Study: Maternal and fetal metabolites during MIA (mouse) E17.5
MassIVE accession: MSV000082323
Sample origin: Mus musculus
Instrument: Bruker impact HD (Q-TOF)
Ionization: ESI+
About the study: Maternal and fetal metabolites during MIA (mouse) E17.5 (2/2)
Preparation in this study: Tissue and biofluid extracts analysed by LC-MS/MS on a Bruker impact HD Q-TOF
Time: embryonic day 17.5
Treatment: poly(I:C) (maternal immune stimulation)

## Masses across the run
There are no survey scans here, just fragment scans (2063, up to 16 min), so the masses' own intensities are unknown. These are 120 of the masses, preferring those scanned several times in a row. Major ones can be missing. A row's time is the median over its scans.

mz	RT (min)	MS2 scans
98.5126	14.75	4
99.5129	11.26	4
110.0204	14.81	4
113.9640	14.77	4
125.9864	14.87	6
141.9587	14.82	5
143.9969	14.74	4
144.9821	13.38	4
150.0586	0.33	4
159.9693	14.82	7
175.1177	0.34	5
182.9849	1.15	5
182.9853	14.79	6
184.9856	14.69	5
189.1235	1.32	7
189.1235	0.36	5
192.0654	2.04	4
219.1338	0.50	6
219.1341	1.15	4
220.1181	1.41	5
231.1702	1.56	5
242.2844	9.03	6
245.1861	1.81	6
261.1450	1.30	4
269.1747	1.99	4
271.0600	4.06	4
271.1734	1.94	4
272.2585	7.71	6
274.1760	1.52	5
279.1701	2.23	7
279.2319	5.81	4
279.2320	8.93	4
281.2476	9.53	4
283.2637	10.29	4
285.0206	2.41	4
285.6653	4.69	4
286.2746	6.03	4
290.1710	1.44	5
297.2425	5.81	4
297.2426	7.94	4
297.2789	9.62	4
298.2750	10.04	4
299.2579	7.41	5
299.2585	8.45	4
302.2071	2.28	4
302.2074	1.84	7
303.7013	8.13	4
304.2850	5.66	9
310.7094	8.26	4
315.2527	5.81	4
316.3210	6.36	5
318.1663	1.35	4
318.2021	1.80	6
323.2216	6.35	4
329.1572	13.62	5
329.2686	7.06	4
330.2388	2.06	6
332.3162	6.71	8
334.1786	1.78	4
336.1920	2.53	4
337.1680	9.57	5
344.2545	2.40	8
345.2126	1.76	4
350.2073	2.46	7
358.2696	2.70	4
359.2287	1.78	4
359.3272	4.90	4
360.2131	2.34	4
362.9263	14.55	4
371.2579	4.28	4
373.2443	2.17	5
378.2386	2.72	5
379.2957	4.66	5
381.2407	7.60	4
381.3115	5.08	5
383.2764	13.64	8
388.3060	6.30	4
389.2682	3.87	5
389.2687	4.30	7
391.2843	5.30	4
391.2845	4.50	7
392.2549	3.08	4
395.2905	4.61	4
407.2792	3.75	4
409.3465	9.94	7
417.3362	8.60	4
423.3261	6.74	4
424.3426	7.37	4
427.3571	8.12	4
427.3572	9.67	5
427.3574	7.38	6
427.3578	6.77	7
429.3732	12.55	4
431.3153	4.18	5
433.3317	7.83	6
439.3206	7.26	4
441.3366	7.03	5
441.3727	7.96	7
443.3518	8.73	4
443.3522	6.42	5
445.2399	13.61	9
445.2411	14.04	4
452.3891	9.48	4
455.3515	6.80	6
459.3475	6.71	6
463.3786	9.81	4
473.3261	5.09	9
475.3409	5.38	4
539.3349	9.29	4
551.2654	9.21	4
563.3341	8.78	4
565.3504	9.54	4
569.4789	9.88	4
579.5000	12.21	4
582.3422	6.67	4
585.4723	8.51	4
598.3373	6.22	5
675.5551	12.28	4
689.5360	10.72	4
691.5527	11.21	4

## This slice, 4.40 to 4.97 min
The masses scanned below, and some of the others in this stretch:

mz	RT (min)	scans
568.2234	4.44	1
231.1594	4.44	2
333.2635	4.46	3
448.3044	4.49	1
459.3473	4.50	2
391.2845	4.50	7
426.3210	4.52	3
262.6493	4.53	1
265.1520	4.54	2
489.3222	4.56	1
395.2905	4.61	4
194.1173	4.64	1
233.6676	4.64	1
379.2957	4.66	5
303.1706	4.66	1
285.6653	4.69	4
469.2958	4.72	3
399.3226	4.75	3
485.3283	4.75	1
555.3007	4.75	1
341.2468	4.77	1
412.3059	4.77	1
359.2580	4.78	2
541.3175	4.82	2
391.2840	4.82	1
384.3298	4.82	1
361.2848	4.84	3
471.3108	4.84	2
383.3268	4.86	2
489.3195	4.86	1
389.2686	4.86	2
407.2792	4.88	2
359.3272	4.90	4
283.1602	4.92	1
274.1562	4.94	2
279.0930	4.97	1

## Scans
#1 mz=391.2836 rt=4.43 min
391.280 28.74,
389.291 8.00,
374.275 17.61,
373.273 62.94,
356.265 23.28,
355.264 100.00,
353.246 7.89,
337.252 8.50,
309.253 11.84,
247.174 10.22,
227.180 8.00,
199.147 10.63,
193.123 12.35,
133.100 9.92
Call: The ion is C24H39O4+. Confidence 1.00. Likely class: Steroids and steroid derivatives.
Annotated peaks: m/z 133.100 C10H13+; m/z 193.123 C12H17O2+; m/z 199.147 C15H19+; m/z 227.180 C17H23+; m/z 337.252 C24H33O+; m/z 355.264 C24H35O2+; m/z 373.273 C24H37O3+; m/z 391.280 precursor
Ranked candidates for C24H38O4 [M+H]+: 3a,7k-chenodeoxy-cholic-acid, CC(CCC(=O)O)C1CCC2C3C(=O)CC4CC(O)CCC4(C)C3CCC12C: 0.07; 7alpha-hydroxy-3-oxo-5beta-cholan-24-oate, CC(CCC(=O)O)C1CCC2C3C(O)CC4CC(=O)CCC4(C)C3CCC12C: 0.03; not listed: 0.90

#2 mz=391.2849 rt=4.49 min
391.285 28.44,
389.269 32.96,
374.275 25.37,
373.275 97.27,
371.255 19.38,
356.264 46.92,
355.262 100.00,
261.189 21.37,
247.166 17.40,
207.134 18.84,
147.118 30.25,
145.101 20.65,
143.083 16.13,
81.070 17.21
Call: The ion is C24H39O4+. Confidence 1.00.
Annotated peaks: m/z 81.070 C6H9+; m/z 145.101 C11H13+; m/z 147.118 C11H15+; m/z 355.262 C24H35O2+; m/z 373.275 C24H37O3+; m/z 391.285 precursor
Ranked candidates: 3beta-Hydroxy-11-oxo-5beta-cholan-24-oic Acid, CC(CCC(=O)O)C1CCC2C3CCC4CC(O)CCC4(C)C3C(=O)CC12C as [M+H]+: 0.06; cholic acid, CC(CCC(=O)O)C1CCC2C3C(O)CC4CC(O)CCC4(C)C3CC(O)C12C as [M+H-H2O]+: 0.04; 3a,7k-chenodeoxy-cholic-acid, CC(CCC(=O)O)C1CCC2C3C(=O)CC4CC(O)CCC4(C)C3CCC12C as [M+H]+: 0.04; not listed: 0.86

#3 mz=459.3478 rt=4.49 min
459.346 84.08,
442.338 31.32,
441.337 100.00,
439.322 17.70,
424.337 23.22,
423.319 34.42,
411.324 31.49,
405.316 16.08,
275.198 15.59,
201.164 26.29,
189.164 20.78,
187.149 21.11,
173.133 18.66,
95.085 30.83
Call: Likely formula C29H46O4 ([M+H]+, ion C29H47O4+). Confidence 0.84.
Annotated peaks: m/z 95.085 C7H11+; m/z 173.133 C13H17+; m/z 187.149 C14H19+; m/z 189.164 C14H21+; m/z 201.164 C15H21+; m/z 275.198 C18H27O2+; m/z 405.316 C29H41O+; m/z 411.324 C28H43O2+; m/z 441.337 C29H45O3+; m/z 459.346 precursor
Ranked candidates for C29H46O4 [M+H]+: CC(=O)C(C)CCC1=CC2=CCC3C4(C)CC(O)C(O)C(C)(CO)C4CCC3(C)C2(C)CC1: 0.06; CC12CCC3(CCC4(C)C(=CCC5C6(C)CC(O)C(O)C(C)(CO)C6CCC54C)C3OC1)C2: 0.03; CC1(C)CCC23C=CC4(OO2)C(C)(CCC2C5(C)CC(O)C(O)C(C)(C)C5CCC24C)C3C1: 0.03; not listed: 0.88

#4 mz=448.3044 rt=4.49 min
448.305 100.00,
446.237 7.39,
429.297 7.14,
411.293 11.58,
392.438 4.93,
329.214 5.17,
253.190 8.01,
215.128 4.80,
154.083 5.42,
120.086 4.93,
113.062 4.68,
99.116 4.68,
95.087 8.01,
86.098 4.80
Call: The ion is C24H43NNaO5+. Another ion of the same compound would help confirm this.

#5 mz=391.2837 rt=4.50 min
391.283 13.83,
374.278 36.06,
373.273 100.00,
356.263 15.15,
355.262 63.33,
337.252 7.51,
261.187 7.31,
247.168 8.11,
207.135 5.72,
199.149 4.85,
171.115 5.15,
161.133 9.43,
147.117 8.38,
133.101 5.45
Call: The ion is C24H39O4+. Confidence 1.00.
Annotated peaks: m/z 133.101 C10H13+; m/z 147.117 C11H15+; m/z 161.133 C12H17+; m/z 199.149 C15H19+; m/z 247.168 C16H23O2+; m/z 261.187 C17H25O2+; m/z 337.252 C24H33O+; m/z 355.262 C24H35O2+; m/z 373.273 C24H37O3+; m/z 391.283 precursor
Ranked candidates: 3beta-Hydroxy-11-oxo-5beta-cholan-24-oic Acid, CC(CCC(=O)O)C1CCC2C3CCC4CC(O)CCC4(C)C3C(=O)CC12C as [M+H]+: 0.06; cholic acid, CC(CCC(=O)O)C1CCC2C3C(O)CC4CC(O)CCC4(C)C3CC(O)C12C as [M+H-H2O]+: 0.04; 3a,7k-chenodeoxy-cholic-acid, CC(CCC(=O)O)C1CCC2C3C(=O)CC4CC(O)CCC4(C)C3CCC12C as [M+H]+: 0.04; not listed: 0.86

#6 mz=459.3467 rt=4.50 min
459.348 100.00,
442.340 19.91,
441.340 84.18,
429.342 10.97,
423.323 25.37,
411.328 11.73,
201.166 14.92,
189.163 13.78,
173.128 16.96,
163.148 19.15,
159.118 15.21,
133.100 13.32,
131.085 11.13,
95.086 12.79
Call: The ion is C29H47O4+. Confidence 0.99.
Annotated peaks: m/z 95.086 C7H11+; m/z 131.085 C10H11+; m/z 133.100 C10H13+; m/z 159.118 C12H15+; m/z 163.148 C12H19+; m/z 189.163 C14H21+; m/z 201.166 C15H21+; m/z 411.328 C28H43O2+; m/z 423.323 C29H43O2+; m/z 441.340 C29H45O3+; m/z 459.348 precursor

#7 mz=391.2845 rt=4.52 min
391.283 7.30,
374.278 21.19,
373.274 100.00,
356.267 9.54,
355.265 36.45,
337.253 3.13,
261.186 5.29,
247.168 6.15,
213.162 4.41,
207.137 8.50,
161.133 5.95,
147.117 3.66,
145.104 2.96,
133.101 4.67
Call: The ion is C24H39O4+. Confidence 1.00.
Annotated peaks: m/z 133.101 C10H13+; m/z 161.133 C12H17+; m/z 207.137 C13H19O2+; m/z 247.168 C16H23O2+; m/z 261.186 C17H25O2+; m/z 355.265 C24H35O2+; m/z 373.274 C24H37O3+; m/z 391.283 precursor
Ranked candidates: 3beta-Hydroxy-11-oxo-5beta-cholan-24-oic Acid, CC(CCC(=O)O)C1CCC2C3CCC4CC(O)CCC4(C)C3C(=O)CC12C as [M+H]+: 0.06; cholic acid, CC(CCC(=O)O)C1CCC2C3C(O)CC4CC(O)CCC4(C)C3CC(O)C12C as [M+H-H2O]+: 0.04; 3a,7k-chenodeoxy-cholic-acid, CC(CCC(=O)O)C1CCC2C3C(=O)CC4CC(O)CCC4(C)C3CCC12C as [M+H]+: 0.04; not listed: 0.86

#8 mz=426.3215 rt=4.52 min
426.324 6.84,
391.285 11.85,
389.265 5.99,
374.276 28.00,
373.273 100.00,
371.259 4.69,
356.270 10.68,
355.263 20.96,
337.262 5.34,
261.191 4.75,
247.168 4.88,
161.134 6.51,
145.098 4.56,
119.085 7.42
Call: Likely cholic acid, CC(CCC(=O)O)C1CCC2C3C(O)CC4CC(O)CCC4(C)C3CC(O)C12C or a close isomer (C24H40O5, [M+NH4]+). Confidence 0.88.
Annotated peaks: m/z 119.085 C9H11+; m/z 161.134 C12H17+; m/z 355.263 C24H35O2+; m/z 373.273 C24H37O3+; m/z 391.285 C24H39O4+; m/z 426.324 precursor
Ranked candidates for C24H40O5 [M+NH4]+: cholic acid, CC(CCC(=O)O)C1CCC2C3C(O)CC4CC(O)CCC4(C)C3CC(O)C12C: 0.35; Muricholic acid, CC(CCC(=O)O)C1CCC2C3C(O)C(O)C4CC(O)CCC4(C)C3CCC12C: 0.16; 1,3,12-Trihydroxycholan-24-oic acid, CC(CCC(=O)O)C1CCC2C3CCC4CC(O)CC(O)C4(C)C3CC(O)C12C: 0.05; avicholic acid, CC(CCC(=O)O)C1C(O)CC2C3C(O)CC4CC(O)CCC4(C)C3CCC21C: 0.04; 6a,12a-Dihydroxylithocholic acid, CC(CCC(=O)O)C1CCC2C3CC(O)C4CC(O)CCC4(C)C3CC(O)C12C: 0.04; not listed: 0.36

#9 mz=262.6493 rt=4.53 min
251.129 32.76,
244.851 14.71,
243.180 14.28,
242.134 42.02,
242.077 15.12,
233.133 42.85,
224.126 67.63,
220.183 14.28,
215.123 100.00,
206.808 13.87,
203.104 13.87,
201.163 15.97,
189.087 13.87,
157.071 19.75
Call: Unknown.

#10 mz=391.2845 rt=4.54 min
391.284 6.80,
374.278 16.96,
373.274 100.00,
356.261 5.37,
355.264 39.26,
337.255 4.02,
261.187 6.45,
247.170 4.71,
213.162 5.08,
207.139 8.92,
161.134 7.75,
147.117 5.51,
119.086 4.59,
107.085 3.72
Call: Comes out with scan 8, and together they fit one molecule, C24H40O5, as [M+NH4]+ there and [M+H-H2O]+ here. That would make the ion C24H39O4+.
Annotated peaks: m/z 119.086 C9H11+; m/z 147.117 C11H15+; m/z 161.134 C12H17+; m/z 207.139 C13H19O2+; m/z 213.162 C16H21+; m/z 247.170 C16H23O2+; m/z 261.187 C17H25O2+; m/z 337.255 C24H33O+; m/z 355.264 C24H35O2+; m/z 373.274 C24H37O3+; m/z 391.284 precursor
Ranked candidates: 3beta-Hydroxy-11-oxo-5beta-cholan-24-oic Acid, CC(CCC(=O)O)C1CCC2C3CCC4CC(O)CCC4(C)C3C(=O)CC12C as [M+H]+: 0.06; cholic acid, CC(CCC(=O)O)C1CCC2C3C(O)CC4CC(O)CCC4(C)C3CC(O)C12C as [M+H-H2O]+: 0.04; 3a,7k-chenodeoxy-cholic-acid, CC(CCC(=O)O)C1CCC2C3C(=O)CC4CC(O)CCC4(C)C3CCC12C as [M+H]+: 0.04; not listed: 0.86

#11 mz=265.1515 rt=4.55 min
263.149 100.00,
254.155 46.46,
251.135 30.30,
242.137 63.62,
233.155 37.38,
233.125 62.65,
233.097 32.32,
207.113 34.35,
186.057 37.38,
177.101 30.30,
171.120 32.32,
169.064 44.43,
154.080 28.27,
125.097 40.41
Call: Losses from the precursor: CH4O to 233.125. By mass alone: 125.097 C8H13O+.

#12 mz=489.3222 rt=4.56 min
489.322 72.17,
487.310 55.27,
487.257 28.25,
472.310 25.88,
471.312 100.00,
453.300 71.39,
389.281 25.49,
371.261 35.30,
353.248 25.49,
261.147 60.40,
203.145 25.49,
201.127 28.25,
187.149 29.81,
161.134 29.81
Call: Ion formula probably C29H45O6+. Confidence 0.90.
Annotated peaks: m/z 161.134 C12H17+; m/z 187.149 C14H19+; m/z 201.127 C14H17O+; m/z 261.147 C16H21O3+; m/z 353.248 C24H33O2+; m/z 371.261 C24H35O3+; m/z 453.300 C29H41O4+; m/z 471.312 C29H43O5+; m/z 489.322 precursor

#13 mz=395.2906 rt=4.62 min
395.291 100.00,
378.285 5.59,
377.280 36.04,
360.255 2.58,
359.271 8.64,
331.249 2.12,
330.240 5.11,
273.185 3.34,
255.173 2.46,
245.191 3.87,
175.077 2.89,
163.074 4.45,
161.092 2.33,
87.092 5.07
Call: Ion formula probably C25H40NaO2+. Another ion of the same compound would help confirm this. Confidence 0.54.
Annotated peaks: m/z 175.077 C11H11O2+; m/z 245.191 C17H25O+; m/z 273.185 C18H25O2+; m/z 377.280 C25H38NaO+; m/z 395.291 precursor

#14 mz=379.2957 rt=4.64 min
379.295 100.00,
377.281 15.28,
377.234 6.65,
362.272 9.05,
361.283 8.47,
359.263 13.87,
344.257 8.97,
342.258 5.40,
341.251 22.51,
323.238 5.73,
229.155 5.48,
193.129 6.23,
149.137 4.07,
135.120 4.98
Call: Ion formula probably C22H39N2O3+. A better scan would help confirm this.

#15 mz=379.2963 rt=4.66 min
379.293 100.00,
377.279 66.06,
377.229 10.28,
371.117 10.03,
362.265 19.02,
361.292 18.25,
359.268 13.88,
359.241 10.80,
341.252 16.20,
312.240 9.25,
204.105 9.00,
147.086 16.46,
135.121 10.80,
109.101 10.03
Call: Ion formula probably C22H39N2O3+. A better scan would help confirm this.

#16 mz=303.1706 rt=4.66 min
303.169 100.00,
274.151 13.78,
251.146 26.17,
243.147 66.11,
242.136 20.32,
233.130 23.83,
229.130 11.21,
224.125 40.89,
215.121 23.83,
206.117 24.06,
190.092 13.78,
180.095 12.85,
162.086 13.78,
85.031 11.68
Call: Likely formula C17H22N2O3 ([M+H]+, ion C17H23N2O3+).

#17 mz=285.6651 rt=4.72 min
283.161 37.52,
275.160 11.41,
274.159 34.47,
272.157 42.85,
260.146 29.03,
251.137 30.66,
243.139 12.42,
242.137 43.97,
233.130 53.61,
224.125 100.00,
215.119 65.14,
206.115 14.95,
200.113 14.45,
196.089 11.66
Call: No confident match or formula.

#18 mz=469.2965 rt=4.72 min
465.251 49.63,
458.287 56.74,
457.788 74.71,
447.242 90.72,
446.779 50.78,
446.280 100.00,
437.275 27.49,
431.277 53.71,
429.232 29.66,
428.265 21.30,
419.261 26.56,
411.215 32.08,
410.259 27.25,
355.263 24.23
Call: No annotation.

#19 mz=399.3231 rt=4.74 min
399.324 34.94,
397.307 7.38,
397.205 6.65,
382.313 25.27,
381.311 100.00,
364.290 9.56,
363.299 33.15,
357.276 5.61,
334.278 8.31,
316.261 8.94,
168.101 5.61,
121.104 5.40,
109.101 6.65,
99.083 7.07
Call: Ion formula probably C27H43O2+. The call may need more than this one scan.

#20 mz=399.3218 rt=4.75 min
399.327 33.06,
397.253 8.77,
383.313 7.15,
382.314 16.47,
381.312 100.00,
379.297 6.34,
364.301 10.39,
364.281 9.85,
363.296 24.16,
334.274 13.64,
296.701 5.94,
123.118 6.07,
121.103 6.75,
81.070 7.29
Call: Ion formula probably C22H43N2O4+. Confidence 0.58.
Annotated peaks: m/z 81.070 C6H9+; m/z 123.118 C9H15+; m/z 334.274 C21H36NO2+; m/z 381.312 C22H41N2O3+; m/z 399.327 precursor

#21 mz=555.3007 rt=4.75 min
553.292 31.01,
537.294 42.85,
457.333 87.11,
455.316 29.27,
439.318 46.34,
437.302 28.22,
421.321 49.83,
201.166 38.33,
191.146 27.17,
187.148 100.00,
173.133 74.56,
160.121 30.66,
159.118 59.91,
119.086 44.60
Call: By mass alone: 173.133 C13H17+, 159.118 C12H15+, 119.086 C9H11+.

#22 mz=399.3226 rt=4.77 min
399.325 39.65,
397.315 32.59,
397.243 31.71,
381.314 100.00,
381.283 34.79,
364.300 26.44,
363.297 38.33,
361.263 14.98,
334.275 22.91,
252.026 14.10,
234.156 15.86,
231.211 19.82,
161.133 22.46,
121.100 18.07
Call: Losses from the precursor: H2O to 381.314. By mass alone: 161.133 C12H17+.

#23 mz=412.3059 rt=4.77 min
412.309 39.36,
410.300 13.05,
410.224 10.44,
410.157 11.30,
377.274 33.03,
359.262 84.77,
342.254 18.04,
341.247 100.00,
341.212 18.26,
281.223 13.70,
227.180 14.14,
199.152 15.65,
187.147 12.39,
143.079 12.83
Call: Tentatively Norcholic acid, CC(CC(=O)O)C1CCC2C3C(O)CC4CC(O)CCC4(C)C3CC(O)C12C or a related isomer (C23H38O5, [M+NH4]+).

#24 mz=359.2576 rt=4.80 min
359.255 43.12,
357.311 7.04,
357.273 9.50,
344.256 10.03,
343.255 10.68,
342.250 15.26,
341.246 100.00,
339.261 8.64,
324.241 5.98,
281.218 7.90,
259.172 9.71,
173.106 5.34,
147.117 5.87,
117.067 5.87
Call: Comes out with scan 23, and together they fit one molecule, C23H38O5, as [M+NH4]+ there and [M+H-2H2O]+ here. So this ion is probably C23H35O3+.
Annotated peaks: m/z 147.117 C11H15+; m/z 341.246 C23H33O2+; m/z 359.255 precursor

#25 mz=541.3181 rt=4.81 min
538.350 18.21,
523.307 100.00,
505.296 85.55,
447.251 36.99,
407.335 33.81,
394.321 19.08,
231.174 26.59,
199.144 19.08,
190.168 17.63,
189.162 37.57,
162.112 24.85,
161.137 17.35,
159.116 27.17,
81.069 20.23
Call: Losses from the precursor: H2O to 523.307, 2 H2O to 505.296.

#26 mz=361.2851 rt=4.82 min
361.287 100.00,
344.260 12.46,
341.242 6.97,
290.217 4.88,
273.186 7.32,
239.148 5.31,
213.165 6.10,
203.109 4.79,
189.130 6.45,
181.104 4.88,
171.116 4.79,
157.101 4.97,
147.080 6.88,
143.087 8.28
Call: Ion formula probably C22H37N2O2+.

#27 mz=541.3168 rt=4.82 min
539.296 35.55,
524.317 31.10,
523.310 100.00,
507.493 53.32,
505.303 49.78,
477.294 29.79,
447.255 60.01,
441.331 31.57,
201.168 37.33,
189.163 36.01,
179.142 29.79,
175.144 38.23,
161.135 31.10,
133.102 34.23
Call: Ion formula probably C32H45O7+.

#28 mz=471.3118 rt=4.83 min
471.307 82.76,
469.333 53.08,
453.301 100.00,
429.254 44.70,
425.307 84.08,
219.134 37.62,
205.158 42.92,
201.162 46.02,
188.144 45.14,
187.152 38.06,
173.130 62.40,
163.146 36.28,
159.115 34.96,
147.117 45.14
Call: Ion formula probably C29H43O5+. Some main peaks are unassigned, so the spectrum may be mixed.

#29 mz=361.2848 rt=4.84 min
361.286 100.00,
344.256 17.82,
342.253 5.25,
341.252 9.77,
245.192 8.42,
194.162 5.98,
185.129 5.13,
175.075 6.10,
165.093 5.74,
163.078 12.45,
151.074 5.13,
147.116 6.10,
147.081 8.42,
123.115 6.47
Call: Ion formula probably C22H37N2O2+.

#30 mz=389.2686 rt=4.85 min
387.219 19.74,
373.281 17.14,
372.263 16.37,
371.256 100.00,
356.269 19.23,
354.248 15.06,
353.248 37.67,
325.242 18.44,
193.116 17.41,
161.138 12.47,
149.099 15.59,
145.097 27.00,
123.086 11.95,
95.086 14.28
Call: Tentative formulas, best first: C24H37O4+, score 0.90. Under C24H37O4+: peaks explained: 371.256 C24H35O3+, 353.248 C24H33O2+, 95.086 C7H11+. Losses from the precursor: H2O to 371.256, 2 H2O to 353.248.

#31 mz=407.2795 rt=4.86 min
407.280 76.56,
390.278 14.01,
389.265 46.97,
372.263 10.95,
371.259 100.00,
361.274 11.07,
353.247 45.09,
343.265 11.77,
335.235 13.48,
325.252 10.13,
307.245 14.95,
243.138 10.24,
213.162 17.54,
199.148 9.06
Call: Likely 3-alpha-7-beta-12-keto, CC(CCC(=O)O)C1CCC2C3C(O)CC4CC(O)CCC4(C)C3CC(=O)C12C or a close isomer (C24H38O5, [M+H]+). Confidence 0.76. Likely class: Steroids and steroid derivatives.
Annotated peaks: m/z 199.148 C15H19+; m/z 213.162 C16H21+; m/z 325.252 C23H33O+; m/z 335.235 C24H31O+; m/z 343.265 C23H35O2+; m/z 353.247 C24H33O2+; m/z 361.274 C23H37O3+; m/z 371.259 C24H35O3+; m/z 407.280 precursor
Ranked candidates for C24H38O5 [M+H]+: 3-alpha-7-beta-12-keto, CC(CCC(=O)O)C1CCC2C3C(O)CC4CC(O)CCC4(C)C3CC(=O)C12C: 0.24; CC(CCC(=O)O)C1CCC2C3C(=O)CC4CC(O)CCC4(C)C3C(O)CC12C: 0.09; 3alpha,12beta-Dihydroxy-11-oxo-5beta-cholan-24-oic Acid, CC(CCC(=O)O)C1CCC2C3CCC4CC(O)CCC4(C)C3C(=O)C(O)C12C: 0.08; CC(CCC(=O)O)C1CC(=O)C2C3CCC4CC(O)CCC4(C)C3CC(O)C12C: 0.03; not listed: 0.56

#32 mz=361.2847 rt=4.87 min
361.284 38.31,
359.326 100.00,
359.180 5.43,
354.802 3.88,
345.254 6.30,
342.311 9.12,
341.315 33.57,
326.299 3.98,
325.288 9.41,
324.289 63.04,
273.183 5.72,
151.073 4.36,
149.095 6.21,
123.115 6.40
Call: Ion formula probably C22H37N2O2+. Another ion of the same compound would help confirm this. Some main peaks are unassigned, so the spectrum may be mixed.

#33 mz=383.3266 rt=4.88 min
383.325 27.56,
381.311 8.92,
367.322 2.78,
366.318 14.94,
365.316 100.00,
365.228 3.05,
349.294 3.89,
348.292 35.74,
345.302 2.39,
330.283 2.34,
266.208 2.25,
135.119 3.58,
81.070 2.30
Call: Likely formula C22H42N2O3 ([M+H]+, ion C22H43N2O3+). Confidence 0.94.
Annotated peaks: m/z 348.292 C22H38NO2+; m/z 365.316 C22H41N2O2+; m/z 383.325 precursor

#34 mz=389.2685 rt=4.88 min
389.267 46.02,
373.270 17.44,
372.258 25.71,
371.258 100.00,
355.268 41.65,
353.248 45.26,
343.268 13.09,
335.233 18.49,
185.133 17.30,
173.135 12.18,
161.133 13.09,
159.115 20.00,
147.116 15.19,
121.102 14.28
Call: Appears at about the same time as scan 31, and together they fit one molecule, C24H38O5, as [M+H]+ there and [M+H-H2O]+ here. So this ion is probably C24H37O4+.
Annotated peaks: m/z 121.102 C9H13+; m/z 161.133 C12H17+; m/z 185.133 C14H17+; m/z 353.248 C24H33O2+; m/z 371.258 C24H35O3+; m/z 389.267 precursor
Ranked candidates: 3,12-Diketocholanic acid, CC(CCC(=O)O)C1CCC2C3CCC4CC(=O)CCC4(C)C3CC(=O)C12C as [M+H]+: 0.22; CC(CCC(=O)O)C1CCC2C3C(O)C(O)C4CC(O)CCC4(C)C3CC(O)C12C as [M+H-2H2O]+: 0.05; 3,6-Diketocholanic acid, CC(CCC(=O)O)C1CCC2C3CC(=O)C4CC(=O)CCC4(C)C3CCC12C as [M+H]+: 0.04; 3,7-Diketocholanic acid, CC(CCC(=O)O)C1CCC2C3C(=O)CC4CC(=O)CCC4(C)C3CCC12C as [M+H]+: 0.04; not listed: 0.65

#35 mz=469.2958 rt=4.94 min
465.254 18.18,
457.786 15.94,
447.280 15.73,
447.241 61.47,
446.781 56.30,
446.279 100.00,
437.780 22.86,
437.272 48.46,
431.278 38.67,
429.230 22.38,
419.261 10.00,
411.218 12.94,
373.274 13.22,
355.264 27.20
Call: Losses from the precursor: CH4O to 437.272.

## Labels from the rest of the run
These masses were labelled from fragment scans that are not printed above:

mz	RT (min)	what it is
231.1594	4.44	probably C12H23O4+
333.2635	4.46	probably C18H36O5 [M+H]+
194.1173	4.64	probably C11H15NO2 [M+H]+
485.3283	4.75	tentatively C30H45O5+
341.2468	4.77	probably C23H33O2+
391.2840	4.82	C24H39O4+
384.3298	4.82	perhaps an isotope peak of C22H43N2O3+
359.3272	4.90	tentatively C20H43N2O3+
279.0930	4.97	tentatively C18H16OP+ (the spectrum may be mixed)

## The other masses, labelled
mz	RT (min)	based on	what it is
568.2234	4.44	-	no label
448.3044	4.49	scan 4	probably C24H43NNaO5+
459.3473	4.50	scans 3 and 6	probably C29H46O4 [M+H]+
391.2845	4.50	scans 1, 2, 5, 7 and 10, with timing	probably [M+H-H2O]+ of the molecule that gives 426.3210 (likely cholic acid or an isomer)
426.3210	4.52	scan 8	likely cholic acid or an isomer, C24H40O5 [M+NH4]+
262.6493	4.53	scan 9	no label
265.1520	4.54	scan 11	no label
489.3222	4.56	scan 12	tentatively C29H45O6+
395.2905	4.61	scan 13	tentatively C25H40NaO2+
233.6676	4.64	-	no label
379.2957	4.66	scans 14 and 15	tentatively C22H39N2O3+
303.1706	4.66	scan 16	probably C17H22N2O3 [M+H]+
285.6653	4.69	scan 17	no label
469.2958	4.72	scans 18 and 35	no label
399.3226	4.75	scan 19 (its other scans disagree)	tentatively C27H43O2+
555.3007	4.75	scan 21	no label
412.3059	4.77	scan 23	tentatively Norcholic acid or an isomer, C23H38O5 [M+NH4]+
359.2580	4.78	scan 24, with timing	probably [M+H-2H2O]+ of the molecule that gives 412.3059 (tentatively Norcholic acid or an isomer)
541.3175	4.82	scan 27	tentatively C32H45O7+
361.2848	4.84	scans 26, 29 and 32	tentatively C22H37N2O2+
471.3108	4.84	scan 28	tentatively C29H43O5+ (the spectrum may be mixed)
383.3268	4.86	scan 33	probably C22H42N2O3 [M+H]+
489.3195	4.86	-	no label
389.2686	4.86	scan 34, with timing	probably [M+H-H2O]+ of the molecule that gives 407.2792 (likely 3-alpha-7-beta-12-keto or an isomer)
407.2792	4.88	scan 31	likely 3-alpha-7-beta-12-keto or an isomer, C24H38O5 [M+H]+
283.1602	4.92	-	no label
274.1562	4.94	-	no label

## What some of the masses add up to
- At 4.52 min, 2 masses probably come from one molecule, likely cholic acid or an isomer (C24H40O5): 426.3210 [M+NH4]+ and 391.2845 [M+H-H2O]+.
- At 4.77 min, 2 masses probably come from one molecule, tentatively Norcholic acid or an isomer (C23H38O5): 412.3059 [M+NH4]+ and 359.2580 [M+H-2H2O]+.
- At 4.88 min, 2 masses probably come from one molecule, likely 3-alpha-7-beta-12-keto or an isomer (C24H38O5): 407.2792 [M+H]+ and 389.2686 [M+H-H2O]+.